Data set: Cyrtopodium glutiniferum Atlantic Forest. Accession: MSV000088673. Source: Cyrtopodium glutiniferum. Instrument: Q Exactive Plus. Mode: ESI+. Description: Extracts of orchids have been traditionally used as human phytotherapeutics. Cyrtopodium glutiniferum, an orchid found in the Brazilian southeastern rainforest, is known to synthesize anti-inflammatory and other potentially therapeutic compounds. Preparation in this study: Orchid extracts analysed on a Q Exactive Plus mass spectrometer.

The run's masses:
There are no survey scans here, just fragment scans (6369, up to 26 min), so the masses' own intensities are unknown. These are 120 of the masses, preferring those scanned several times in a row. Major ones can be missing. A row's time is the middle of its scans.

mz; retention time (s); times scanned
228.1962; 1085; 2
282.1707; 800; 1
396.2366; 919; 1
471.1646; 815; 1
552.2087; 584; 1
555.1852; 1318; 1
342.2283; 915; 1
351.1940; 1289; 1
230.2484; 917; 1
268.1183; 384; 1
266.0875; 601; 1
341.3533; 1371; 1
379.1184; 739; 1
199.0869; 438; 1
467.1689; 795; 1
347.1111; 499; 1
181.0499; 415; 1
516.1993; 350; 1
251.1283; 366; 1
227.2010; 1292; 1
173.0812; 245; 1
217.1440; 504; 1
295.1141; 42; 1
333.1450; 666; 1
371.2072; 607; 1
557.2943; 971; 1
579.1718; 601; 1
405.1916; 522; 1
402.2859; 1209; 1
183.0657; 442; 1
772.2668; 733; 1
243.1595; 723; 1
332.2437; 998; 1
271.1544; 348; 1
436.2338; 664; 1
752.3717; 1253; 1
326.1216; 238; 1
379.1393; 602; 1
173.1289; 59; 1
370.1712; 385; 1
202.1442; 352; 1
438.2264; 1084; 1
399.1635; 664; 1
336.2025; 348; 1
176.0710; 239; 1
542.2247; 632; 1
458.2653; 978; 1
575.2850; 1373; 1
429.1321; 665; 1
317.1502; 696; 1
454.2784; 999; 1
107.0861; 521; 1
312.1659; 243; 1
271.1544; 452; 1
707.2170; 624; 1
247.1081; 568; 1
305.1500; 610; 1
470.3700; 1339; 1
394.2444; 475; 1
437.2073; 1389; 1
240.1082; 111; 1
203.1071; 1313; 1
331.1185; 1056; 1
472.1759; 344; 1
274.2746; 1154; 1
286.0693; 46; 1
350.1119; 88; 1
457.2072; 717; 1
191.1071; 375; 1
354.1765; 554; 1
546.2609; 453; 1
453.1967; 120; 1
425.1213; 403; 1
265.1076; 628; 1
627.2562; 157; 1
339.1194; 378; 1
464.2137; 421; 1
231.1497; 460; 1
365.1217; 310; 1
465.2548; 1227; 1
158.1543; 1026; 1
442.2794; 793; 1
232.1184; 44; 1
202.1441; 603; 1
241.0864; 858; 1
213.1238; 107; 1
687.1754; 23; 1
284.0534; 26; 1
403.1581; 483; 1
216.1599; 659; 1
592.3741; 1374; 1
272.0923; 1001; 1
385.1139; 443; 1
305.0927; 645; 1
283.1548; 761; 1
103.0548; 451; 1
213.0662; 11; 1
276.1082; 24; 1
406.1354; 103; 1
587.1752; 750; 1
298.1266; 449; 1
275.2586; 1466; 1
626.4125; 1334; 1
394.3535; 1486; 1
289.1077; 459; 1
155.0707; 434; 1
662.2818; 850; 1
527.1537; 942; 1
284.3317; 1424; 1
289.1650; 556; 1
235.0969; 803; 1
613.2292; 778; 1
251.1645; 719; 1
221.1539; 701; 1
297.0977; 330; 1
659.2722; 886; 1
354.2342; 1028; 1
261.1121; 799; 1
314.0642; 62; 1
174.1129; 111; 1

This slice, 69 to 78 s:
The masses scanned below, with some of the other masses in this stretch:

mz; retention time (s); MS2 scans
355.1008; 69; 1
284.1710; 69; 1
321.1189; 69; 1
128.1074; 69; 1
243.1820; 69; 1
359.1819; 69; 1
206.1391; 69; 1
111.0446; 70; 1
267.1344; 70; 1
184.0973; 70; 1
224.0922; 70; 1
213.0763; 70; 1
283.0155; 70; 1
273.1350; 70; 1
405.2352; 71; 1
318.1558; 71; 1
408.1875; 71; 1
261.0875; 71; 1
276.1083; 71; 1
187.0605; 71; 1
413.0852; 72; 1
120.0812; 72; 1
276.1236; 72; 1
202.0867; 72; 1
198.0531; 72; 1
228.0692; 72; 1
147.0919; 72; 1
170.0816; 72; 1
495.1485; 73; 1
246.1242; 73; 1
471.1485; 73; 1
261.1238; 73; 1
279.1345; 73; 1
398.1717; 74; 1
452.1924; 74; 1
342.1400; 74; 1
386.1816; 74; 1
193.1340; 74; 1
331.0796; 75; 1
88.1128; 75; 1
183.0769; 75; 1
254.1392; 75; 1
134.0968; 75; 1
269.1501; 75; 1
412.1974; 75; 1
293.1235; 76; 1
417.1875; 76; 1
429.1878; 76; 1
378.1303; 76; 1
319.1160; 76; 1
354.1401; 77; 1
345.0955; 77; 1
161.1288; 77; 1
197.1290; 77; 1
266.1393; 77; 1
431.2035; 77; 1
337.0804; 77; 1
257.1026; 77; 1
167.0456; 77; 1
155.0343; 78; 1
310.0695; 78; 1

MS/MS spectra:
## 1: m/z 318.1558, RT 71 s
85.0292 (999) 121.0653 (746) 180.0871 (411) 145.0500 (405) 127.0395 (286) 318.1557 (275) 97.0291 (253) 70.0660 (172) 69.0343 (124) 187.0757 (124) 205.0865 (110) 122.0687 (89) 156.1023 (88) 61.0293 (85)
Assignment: The ion is C14H24NO7+. (p = 1.00).
Assigned peaks:
m/z 318.1557 precursor
m/z 205.0865 C12H13O3+
m/z 187.0757 C12H11O2+
m/z 180.0871 C6H14NO5+ (loss of C8H10O2)
m/z 156.1023 C8H14NO2+ (loss of C6H10O5)
m/z 145.0500 C6H9O4+ (loss of C8H15NO3)
m/z 127.0395 C6H7O3+ (loss of C8H17NO4)
m/z 121.0653 C8H9O+ (loss of C6H15NO6)
m/z 97.0291 C5H5O2+
m/z 85.0292 C4H5O2+
m/z 69.0343 C4H5O+
m/z 61.0293 C2H5O2+

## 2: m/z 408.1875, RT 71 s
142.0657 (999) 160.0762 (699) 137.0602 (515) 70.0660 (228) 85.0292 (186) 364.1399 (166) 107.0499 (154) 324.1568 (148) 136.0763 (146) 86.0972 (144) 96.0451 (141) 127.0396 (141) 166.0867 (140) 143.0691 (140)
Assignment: Ion formula probably C17H30NO10+. This scan alone may not settle the call. (p = 0.84).
Assigned peaks:
m/z 166.0867 C9H12NO2+
m/z 160.0762 C10H10NO+
m/z 137.0602 C8H9O2+
m/z 127.0396 C6H7O3+
m/z 107.0499 C7H7O+
m/z 85.0292 C4H5O2+

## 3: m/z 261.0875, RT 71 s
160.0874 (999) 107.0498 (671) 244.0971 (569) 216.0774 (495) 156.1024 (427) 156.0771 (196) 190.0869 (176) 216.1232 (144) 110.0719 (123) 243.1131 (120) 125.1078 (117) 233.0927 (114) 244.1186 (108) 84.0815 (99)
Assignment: Mass differences fit CO to 233.0927. Fragments with one fitting formula: 156.0771 C6H10N3O2+, 110.0719 C5H8N3+, 107.0498 C7H7O+.

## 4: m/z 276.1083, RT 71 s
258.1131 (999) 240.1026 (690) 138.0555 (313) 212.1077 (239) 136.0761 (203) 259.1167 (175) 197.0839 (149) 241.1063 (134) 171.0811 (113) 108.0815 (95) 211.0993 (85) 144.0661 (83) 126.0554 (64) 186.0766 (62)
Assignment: The ion is C11H18NO7+. This scan alone may not settle the call. Much of the strong signal is not assigned to this ion.

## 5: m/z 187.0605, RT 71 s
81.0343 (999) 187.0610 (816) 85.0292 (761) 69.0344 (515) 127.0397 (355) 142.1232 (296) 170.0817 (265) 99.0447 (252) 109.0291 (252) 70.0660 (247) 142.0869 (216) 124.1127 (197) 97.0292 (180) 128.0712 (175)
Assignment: Mass differences fit C2H4O2 to 127.0397. Fragments with one fitting formula: 127.0397 C6H7O3+, 109.0291 C6H5O2+, 99.0447 C5H7O2+, 97.0292 C5H5O2+, 85.0292 C4H5O2+, 81.0343 C5H5O+.

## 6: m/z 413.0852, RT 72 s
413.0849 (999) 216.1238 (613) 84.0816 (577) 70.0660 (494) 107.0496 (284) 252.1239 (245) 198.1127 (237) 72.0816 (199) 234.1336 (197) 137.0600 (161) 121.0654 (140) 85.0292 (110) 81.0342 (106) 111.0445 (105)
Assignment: Fragments with one fitting formula: 121.0654 C8H9O+, 111.0445 C6H7O2+, 107.0496 C7H7O+, 85.0292 C4H5O2+, 84.0816 C5H10N+, 81.0342 C5H5O+, 72.0816 C4H10N+. Commonly read as 84.0816 (lysine or pipecolate immonium), though other structures fit.

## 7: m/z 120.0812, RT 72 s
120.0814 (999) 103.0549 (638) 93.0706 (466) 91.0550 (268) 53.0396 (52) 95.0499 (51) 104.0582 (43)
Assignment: The ion is C8H10N+. (p = 1.00).
Assigned peaks:
m/z 120.0814 precursor
m/z 103.0549 C8H7+ (loss of NH3)
m/z 93.0706 C7H9+ (loss of HCN)
m/z 91.0550 C7H7+ (loss of CH3N)
m/z 53.0396 C4H5+ (loss of C4H5N)

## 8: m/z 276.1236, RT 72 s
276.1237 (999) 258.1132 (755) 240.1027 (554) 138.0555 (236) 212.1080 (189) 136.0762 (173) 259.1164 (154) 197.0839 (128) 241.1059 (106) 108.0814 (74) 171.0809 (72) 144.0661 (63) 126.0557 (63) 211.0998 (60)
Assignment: Likely formula C15H17NO4 ([M+H]+, ion C15H18NO4+). (p = 0.86).
Assigned peaks:
m/z 276.1237 precursor
m/z 258.1132 C15H16NO3+ (loss of H2O)
m/z 240.1027 C15H14NO2+ (loss of 2 H2O)
m/z 212.1080 C14H14NO+ (loss of CH2O2 + H2O)
m/z 197.0839 C13H11NO+•
m/z 171.0809 C12H11O+ (loss of C3H7NO3)
m/z 144.0661 C6H10NO3+ (loss of C9H8O)
m/z 138.0555 C7H8NO2+ (loss of C8H10O2)
m/z 136.0762 C8H10NO+ (loss of C7H8O3)
m/z 126.0557 C6H8NO2+ (loss of C9H10O2)
m/z 108.0814 C7H10N+ (loss of C8H8O4)

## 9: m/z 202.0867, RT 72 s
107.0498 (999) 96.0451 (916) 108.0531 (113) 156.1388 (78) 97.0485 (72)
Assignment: Ion formula probably C12H12NO2+. (p = 0.83).
Assigned peaks:
m/z 107.0498 C7H7O+ (loss of C5H5NO)
m/z 96.0451 C5H6NO+ (loss of C7H6O)

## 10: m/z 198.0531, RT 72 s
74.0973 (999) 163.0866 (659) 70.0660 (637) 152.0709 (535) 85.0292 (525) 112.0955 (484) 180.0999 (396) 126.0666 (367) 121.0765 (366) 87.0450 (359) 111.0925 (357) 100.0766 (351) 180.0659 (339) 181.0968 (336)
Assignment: The ion is C10H9NNaO2+. This ion alone may not settle the call. Much of the strong signal is not assigned to this ion.

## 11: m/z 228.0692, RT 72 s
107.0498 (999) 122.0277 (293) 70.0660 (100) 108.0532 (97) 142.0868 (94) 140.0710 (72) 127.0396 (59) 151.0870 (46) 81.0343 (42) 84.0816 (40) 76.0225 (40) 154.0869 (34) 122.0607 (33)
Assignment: Likely formula C10H13NO3S ([M+H]+, ion C10H14NO3S+). (p = 0.97). Class: Carboxylic acids and derivatives.
Structure candidates for C10H13NO3S [M+H]+, most likely first:
2-[(2-hydroxyphenyl)methylamino]-3-sulfanylpropanoic acid, O=C(O)C(CS)NCc1ccccc1O: 0.11
none of these: 0.89
Assigned peaks:
m/z 142.0868 C7H12NO2+ (loss of C3H2OS)
m/z 140.0710 C7H10NO2+ (loss of C3H4OS)
m/z 127.0396 C6H7O3+ (loss of C4H7NS)
m/z 122.0277 C3H8NO2S+ (loss of C7H6O)
m/z 107.0498 C7H7O+ (loss of C3H7NO2S)
m/z 81.0343 C5H5O+ (loss of C5H9NO2S)
m/z 70.0660 C4H8N+ (loss of C6H6O3S)

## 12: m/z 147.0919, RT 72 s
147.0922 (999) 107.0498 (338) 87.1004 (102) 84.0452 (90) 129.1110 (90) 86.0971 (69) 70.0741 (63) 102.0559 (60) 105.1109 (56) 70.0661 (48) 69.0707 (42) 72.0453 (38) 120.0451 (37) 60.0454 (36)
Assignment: Ion formula probably C9H11N2+. This ion alone may not settle the call.

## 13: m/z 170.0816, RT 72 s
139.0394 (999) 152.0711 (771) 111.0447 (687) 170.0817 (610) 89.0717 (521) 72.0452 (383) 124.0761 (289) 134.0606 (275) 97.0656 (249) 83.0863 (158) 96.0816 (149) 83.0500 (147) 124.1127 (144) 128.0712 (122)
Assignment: The ion is C8H12NO3+. (p = 1.00).
Assigned peaks:
m/z 170.0817 precursor
m/z 152.0711 C8H10NO2+ (loss of H2O)
m/z 139.0394 C7H7O3+ (loss of CH5N)
m/z 134.0606 C8H8NO+ (loss of 2 H2O)
m/z 128.0712 C6H10NO2+ (loss of C2H2O)
m/z 124.0761 C7H10NO+ (loss of CH2O2)
m/z 111.0447 C6H7O2+ (loss of C2H5NO)
m/z 97.0656 C6H9O+ (loss of C2H3NO2)
m/z 96.0816 C6H10N+ (loss of C2H2O3)
m/z 83.0863 C6H11+ (loss of C2HNO3)
m/z 83.0500 C5H7O+ (loss of C3H5NO2)
m/z 72.0452 C3H6NO+ (loss of C5H6O2)

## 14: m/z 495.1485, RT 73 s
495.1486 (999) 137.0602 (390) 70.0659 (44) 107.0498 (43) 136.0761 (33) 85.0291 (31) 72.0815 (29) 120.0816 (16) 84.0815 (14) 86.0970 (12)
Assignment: Fragments with one fitting formula: 136.0761 C8H10NO+, 107.0498 C7H7O+, 85.0291 C4H5O2+, 72.0815 C4H10N+, 70.0659 C4H8N+.

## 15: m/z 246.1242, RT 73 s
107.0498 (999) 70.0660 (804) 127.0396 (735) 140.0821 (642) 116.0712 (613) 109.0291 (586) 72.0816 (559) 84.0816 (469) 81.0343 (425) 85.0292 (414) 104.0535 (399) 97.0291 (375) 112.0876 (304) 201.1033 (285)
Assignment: Ion formula probably C13H16N3O2+. (p = 0.77).
Assigned peaks:
m/z 201.1033 C12H13N2O+ (loss of CH3NO)
m/z 140.0821 C6H10N3O+ (loss of C7H6O)
m/z 116.0712 C5H10NO2+ (loss of C8H6N2)
m/z 112.0876 C5H10N3+ (loss of C8H6O2)
m/z 109.0291 C6H5O2+ (loss of C7H11N3)
m/z 107.0498 C7H7O+ (loss of C6H9N3O)
m/z 97.0291 C5H5O2+ (loss of C8H11N3)
m/z 85.0292 C4H5O2+ (loss of C9H11N3)
m/z 84.0816 C5H10N+ (loss of C8H6N2O2)
m/z 81.0343 C5H5O+ (loss of C8H11N3O)
m/z 72.0816 C4H10N+ (loss of C9H6N2O2)
m/z 70.0660 C4H8N+ (loss of C9H8N2O2)

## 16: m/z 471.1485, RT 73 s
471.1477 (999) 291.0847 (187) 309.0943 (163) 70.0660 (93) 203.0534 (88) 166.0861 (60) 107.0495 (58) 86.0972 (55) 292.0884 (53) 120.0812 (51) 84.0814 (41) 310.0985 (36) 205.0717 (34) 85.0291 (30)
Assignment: Mass differences fit C6H12O6 to 291.0847. Fragments with one fitting formula: 120.0812 C8H10N+, 107.0495 C7H7O+, 86.0972 C5H12N+, 85.0291 C4H5O2+, 84.0814 C5H10N+, 70.0660 C4H8N+. Commonly read as 120.0812 (phenylalanine immonium), 86.0972 (leucine or isoleucine immonium), 84.0814 (lysine or pipecolate immonium), though other structures fit.

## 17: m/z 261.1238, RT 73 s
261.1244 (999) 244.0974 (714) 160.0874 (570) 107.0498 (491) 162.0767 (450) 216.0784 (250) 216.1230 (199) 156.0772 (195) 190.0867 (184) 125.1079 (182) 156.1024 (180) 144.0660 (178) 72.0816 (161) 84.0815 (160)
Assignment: The ion is C14H17N2O3+. (p = 0.91).
Assigned peaks:
m/z 261.1244 precursor
m/z 244.0974 C14H14NO3+ (loss of NH3)
m/z 216.0784 C13H12O3+•
m/z 190.0867 C11H12NO2+ (loss of C3H5NO)
m/z 156.1024 C8H14NO2+ (loss of C6H3NO)
m/z 144.0660 C6H10NO3+ (loss of C8H7N)
m/z 125.1079 C7H13N2+ (loss of C7H4O3)
m/z 107.0498 C7H7O+ (loss of C7H10N2O2)
m/z 84.0815 C5H10N+ (loss of C9H7NO3)
m/z 72.0816 C4H10N+ (loss of C10H7NO3)

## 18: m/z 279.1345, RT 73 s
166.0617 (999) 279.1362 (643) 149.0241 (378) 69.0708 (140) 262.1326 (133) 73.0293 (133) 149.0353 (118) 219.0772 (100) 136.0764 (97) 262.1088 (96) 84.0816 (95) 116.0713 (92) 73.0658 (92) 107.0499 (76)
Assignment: Ion formula probably C14H19N2O4+. This scan alone may not settle the call. (p = 0.83).
Assigned peaks:
m/z 279.1362 precursor
m/z 262.1326 C14H18N2O3+•
m/z 262.1088 C14H16NO4+ (loss of NH3)
m/z 219.0772 C11H11N2O3+ (loss of C3H8O)
m/z 149.0353 C7H5N2O2+ (loss of C7H14O2)
m/z 149.0241 C8H5O3+ (loss of C6H14N2O)
m/z 136.0764 C8H10NO+ (loss of C6H9NO3)
m/z 116.0713 C5H10NO2+ (loss of C9H9NO2)
m/z 107.0499 C7H7O+ (loss of C7H12N2O3)
m/z 84.0816 C5H10N+ (loss of C9H9NO4)
m/z 73.0658 C4H9O+
m/z 73.0293 C3H5O2+
m/z 69.0708 C5H9+

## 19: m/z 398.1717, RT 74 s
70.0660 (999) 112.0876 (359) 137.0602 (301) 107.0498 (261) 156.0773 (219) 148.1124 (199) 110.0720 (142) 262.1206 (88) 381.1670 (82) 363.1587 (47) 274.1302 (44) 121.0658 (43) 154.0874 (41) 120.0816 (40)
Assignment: Likely formula C21H23N3O5 ([M+H]+, ion C21H24N3O5+). This scan alone may not settle the call. (p = 0.73).
Assigned peaks:
m/z 262.1206 C13H16N3O3+ (loss of C8H8O2)
m/z 156.0773 C6H10N3O2+
m/z 154.0874 C8H12NO2+
m/z 148.1124 C10H14N+
m/z 137.0602 C8H9O2+
m/z 121.0658 C8H9O+
m/z 120.0816 C8H10N+
m/z 112.0876 C5H10N3+
m/z 110.0720 C5H8N3+
m/z 107.0498 C7H7O+
m/z 70.0660 C4H8N+

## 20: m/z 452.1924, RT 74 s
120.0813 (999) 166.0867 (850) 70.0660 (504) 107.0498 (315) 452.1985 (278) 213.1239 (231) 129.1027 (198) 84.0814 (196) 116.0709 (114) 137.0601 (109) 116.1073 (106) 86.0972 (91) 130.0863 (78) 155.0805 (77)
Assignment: Ion formula probably C22H30NO9+. (p = 0.51).
Assigned peaks:
m/z 452.1985 precursor
m/z 166.0867 C9H12NO2+
m/z 137.0601 C8H9O2+
m/z 130.0863 C6H12NO2+
m/z 120.0813 C8H10N+
m/z 116.1073 C6H14NO+
m/z 116.0709 C5H10NO2+
m/z 107.0498 C7H7O+
m/z 86.0972 C5H12N+
m/z 84.0814 C5H10N+
m/z 70.0660 C4H8N+

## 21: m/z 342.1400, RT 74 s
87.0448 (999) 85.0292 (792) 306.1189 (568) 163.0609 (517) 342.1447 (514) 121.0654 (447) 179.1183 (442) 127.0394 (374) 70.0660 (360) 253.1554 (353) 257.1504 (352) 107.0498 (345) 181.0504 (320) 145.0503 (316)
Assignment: Mass differences fit 2 H2O to 306.1189. Fragments with one fitting formula: 163.0609 C6H11O5+, 145.0503 C6H9O4+, 127.0394 C6H7O3+, 121.0654 C8H9O+, 107.0498 C7H7O+, 87.0448 C4H7O2+, 85.0292 C4H5O2+, 70.0660 C4H8N+. Commonly read as 163.0609 (hexose oxonium), 70.0660 (proline immonium), though other structures fit.

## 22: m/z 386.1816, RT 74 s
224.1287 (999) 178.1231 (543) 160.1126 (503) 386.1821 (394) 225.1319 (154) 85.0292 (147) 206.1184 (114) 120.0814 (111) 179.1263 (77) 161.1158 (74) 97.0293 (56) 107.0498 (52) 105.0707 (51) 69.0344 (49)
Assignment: Likely formula C18H27NO8 ([M+H]+, ion C18H28NO8+). (p = 1.00). Class: Carboxylic acids and derivatives.
Structure candidates for C18H27NO8 [M+H]+, most likely first:
CC(CNC(Cc1ccccc1)C(=O)O)OC1OC(CO)C(O)C(O)C1O (in silico): 0.21
none of these: 0.79
Assigned peaks:
m/z 386.1821 precursor
m/z 224.1287 C12H18NO3+ (loss of C6H10O5)
m/z 206.1184 C12H16NO2+ (loss of C6H12O6)
m/z 178.1231 C11H16NO+
m/z 160.1126 C11H14N+
m/z 120.0814 C8H10N+
m/z 107.0498 C7H7O+
m/z 105.0707 C8H9+
m/z 97.0293 C5H5O2+
m/z 85.0292 C4H5O2+
m/z 69.0344 C4H5O+

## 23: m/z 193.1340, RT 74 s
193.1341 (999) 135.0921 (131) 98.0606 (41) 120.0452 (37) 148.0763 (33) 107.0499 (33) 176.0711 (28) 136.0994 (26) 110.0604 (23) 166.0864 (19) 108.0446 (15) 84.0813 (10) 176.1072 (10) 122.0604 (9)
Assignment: The ion is C11H17N2O+. (p = 0.99).
Assigned peaks:
m/z 193.1341 precursor
m/z 176.1072 C11H14NO+ (loss of NH3)
m/z 148.0763 C9H10NO+ (loss of C2H7N)
m/z 136.0994 C8H12N2+•
m/z 135.0921 C8H11N2+ (loss of C3H6O)
m/z 122.0604 C7H8NO+ (loss of C4H9N)
m/z 120.0452 C7H6NO+ (loss of C4H11N)
m/z 110.0604 C6H8NO+ (loss of C5H9N)
m/z 108.0446 C6H6NO+ (loss of C5H11N)
m/z 107.0499 C7H7O+ (loss of C4H10N2)
m/z 98.0606 C5H8NO+ (loss of C6H9N)
m/z 84.0813 C5H10N+ (loss of C6H7NO)

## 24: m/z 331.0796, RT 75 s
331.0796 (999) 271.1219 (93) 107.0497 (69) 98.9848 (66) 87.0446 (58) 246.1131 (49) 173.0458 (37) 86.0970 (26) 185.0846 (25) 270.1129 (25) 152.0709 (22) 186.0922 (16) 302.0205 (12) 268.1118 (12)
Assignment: Fragments with one fitting formula: 173.0458 C7H9O5+, 107.0497 C7H7O+, 87.0446 C4H7O2+, 86.0970 C5H12N+. Commonly read as 86.0970 (leucine or isoleucine immonium), though other structures fit.

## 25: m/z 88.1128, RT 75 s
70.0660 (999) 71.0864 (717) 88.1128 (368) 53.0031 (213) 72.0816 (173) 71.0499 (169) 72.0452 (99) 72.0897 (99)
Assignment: Mass differences fit NH3 to 71.0864. Fragments with one fitting formula: 72.0816 C4H10N+, 71.0864 C5H11+.

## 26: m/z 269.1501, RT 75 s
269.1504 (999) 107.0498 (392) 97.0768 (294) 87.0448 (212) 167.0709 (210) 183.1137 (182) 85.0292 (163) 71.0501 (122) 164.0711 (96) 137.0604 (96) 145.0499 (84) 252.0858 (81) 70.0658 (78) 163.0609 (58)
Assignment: Level 4: C13H20N2O4 | [M+H]+.
Assigned peaks:
m/z 269.1504 precursor
m/z 183.1137 C9H15N2O2+ (loss of C4H6O2)
m/z 167.0709 C9H11O3+ (loss of C4H10N2O)
m/z 164.0711 C9H10NO2+ (loss of C4H11NO2)
m/z 145.0499 C6H9O4+ (loss of C7H12N2)
m/z 137.0604 C8H9O2+ (loss of C5H12N2O2)
m/z 107.0498 C7H7O+ (loss of C6H14N2O3)
m/z 97.0768 C5H9N2+ (loss of C8H12O4)
m/z 87.0448 C4H7O2+ (loss of C9H14N2O2)
m/z 85.0292 C4H5O2+ (loss of C9H16N2O2)
m/z 71.0501 C4H7O+ (loss of C9H14N2O3)
m/z 70.0658 C4H8N+ (loss of C9H13NO4)

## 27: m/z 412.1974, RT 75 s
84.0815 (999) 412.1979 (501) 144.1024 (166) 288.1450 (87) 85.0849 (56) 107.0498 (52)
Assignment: Likely formula C20H29NO8 ([M+H]+, ion C20H30NO8+). (p = 0.85).
Assigned peaks:
m/z 412.1979 precursor
m/z 288.1450 C13H22NO6+ (loss of C7H8O2)
m/z 144.1024 C7H14NO2+
m/z 107.0498 C7H7O+
m/z 84.0815 C5H10N+

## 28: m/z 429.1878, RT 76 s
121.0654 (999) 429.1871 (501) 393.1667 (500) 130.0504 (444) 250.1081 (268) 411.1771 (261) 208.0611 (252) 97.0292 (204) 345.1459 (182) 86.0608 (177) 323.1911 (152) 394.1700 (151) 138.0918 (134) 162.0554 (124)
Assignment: Likely formula C19H28N2O9 ([M+H]+, ion C19H29N2O9+). (p = 0.96).
Assigned peaks:
m/z 429.1871 precursor
m/z 393.1667 C19H25N2O7+ (loss of 2 H2O)
m/z 345.1459 C18H21N2O5+
m/z 250.1081 C13H16NO4+ (loss of C6H13NO5)
m/z 208.0611 C10H10NO4+
m/z 162.0554 C9H8NO2+
m/z 138.0918 C8H12NO+
m/z 130.0504 C5H8NO3+
m/z 121.0654 C8H9O+
m/z 97.0292 C5H5O2+
m/z 86.0608 C4H8NO+

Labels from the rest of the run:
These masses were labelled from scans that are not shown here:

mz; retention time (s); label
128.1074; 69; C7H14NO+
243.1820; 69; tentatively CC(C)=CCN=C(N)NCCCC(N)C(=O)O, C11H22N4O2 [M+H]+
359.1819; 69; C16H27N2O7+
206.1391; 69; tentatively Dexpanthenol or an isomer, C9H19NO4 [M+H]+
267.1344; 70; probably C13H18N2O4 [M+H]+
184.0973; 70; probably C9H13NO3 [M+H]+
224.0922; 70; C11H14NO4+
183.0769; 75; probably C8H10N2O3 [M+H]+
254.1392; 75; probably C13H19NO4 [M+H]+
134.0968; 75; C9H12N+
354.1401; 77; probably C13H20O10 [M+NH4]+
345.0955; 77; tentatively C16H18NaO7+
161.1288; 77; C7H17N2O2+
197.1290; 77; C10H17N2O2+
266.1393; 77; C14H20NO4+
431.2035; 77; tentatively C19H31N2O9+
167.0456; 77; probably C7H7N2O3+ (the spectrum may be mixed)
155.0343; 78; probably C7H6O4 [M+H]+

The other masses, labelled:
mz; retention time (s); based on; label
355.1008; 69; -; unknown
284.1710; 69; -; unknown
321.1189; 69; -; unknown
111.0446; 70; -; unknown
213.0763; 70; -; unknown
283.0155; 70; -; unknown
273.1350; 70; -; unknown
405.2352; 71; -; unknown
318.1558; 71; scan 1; C14H24NO7+
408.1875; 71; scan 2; tentatively C17H30NO10+
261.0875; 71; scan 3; unknown
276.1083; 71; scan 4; probably C11H18NO7+ (the spectrum may be mixed)
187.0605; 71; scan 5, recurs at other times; unknown (perhaps background, or a peak's tail)
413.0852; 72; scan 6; unknown
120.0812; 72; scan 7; C8H10N+
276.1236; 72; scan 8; probably C15H17NO4 [M+H]+
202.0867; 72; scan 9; tentatively C12H12NO2+
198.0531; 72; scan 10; probably C10H9NNaO2+ (the spectrum may be mixed)
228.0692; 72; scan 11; probably C10H13NO3S [M+H]+
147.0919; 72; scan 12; tentatively C9H11N2+
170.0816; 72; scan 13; C8H12NO3+
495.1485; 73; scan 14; unknown
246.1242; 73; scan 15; tentatively C13H16N3O2+
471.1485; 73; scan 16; unknown
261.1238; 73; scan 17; C14H17N2O3+
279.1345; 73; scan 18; tentatively C14H19N2O4+
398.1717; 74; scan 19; probably C21H23N3O5 [M+H]+
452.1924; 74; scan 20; tentatively C22H30NO9+
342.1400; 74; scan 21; unknown
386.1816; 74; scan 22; probably C18H27NO8 [M+H]+
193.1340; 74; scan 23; C11H17N2O+
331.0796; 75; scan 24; unknown
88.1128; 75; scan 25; unknown
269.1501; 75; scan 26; probably C13H20N2O4 [M+H]+
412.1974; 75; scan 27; probably C20H29NO8 [M+H]+
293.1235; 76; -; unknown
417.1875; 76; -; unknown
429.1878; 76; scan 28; probably C19H28N2O9 [M+H]+
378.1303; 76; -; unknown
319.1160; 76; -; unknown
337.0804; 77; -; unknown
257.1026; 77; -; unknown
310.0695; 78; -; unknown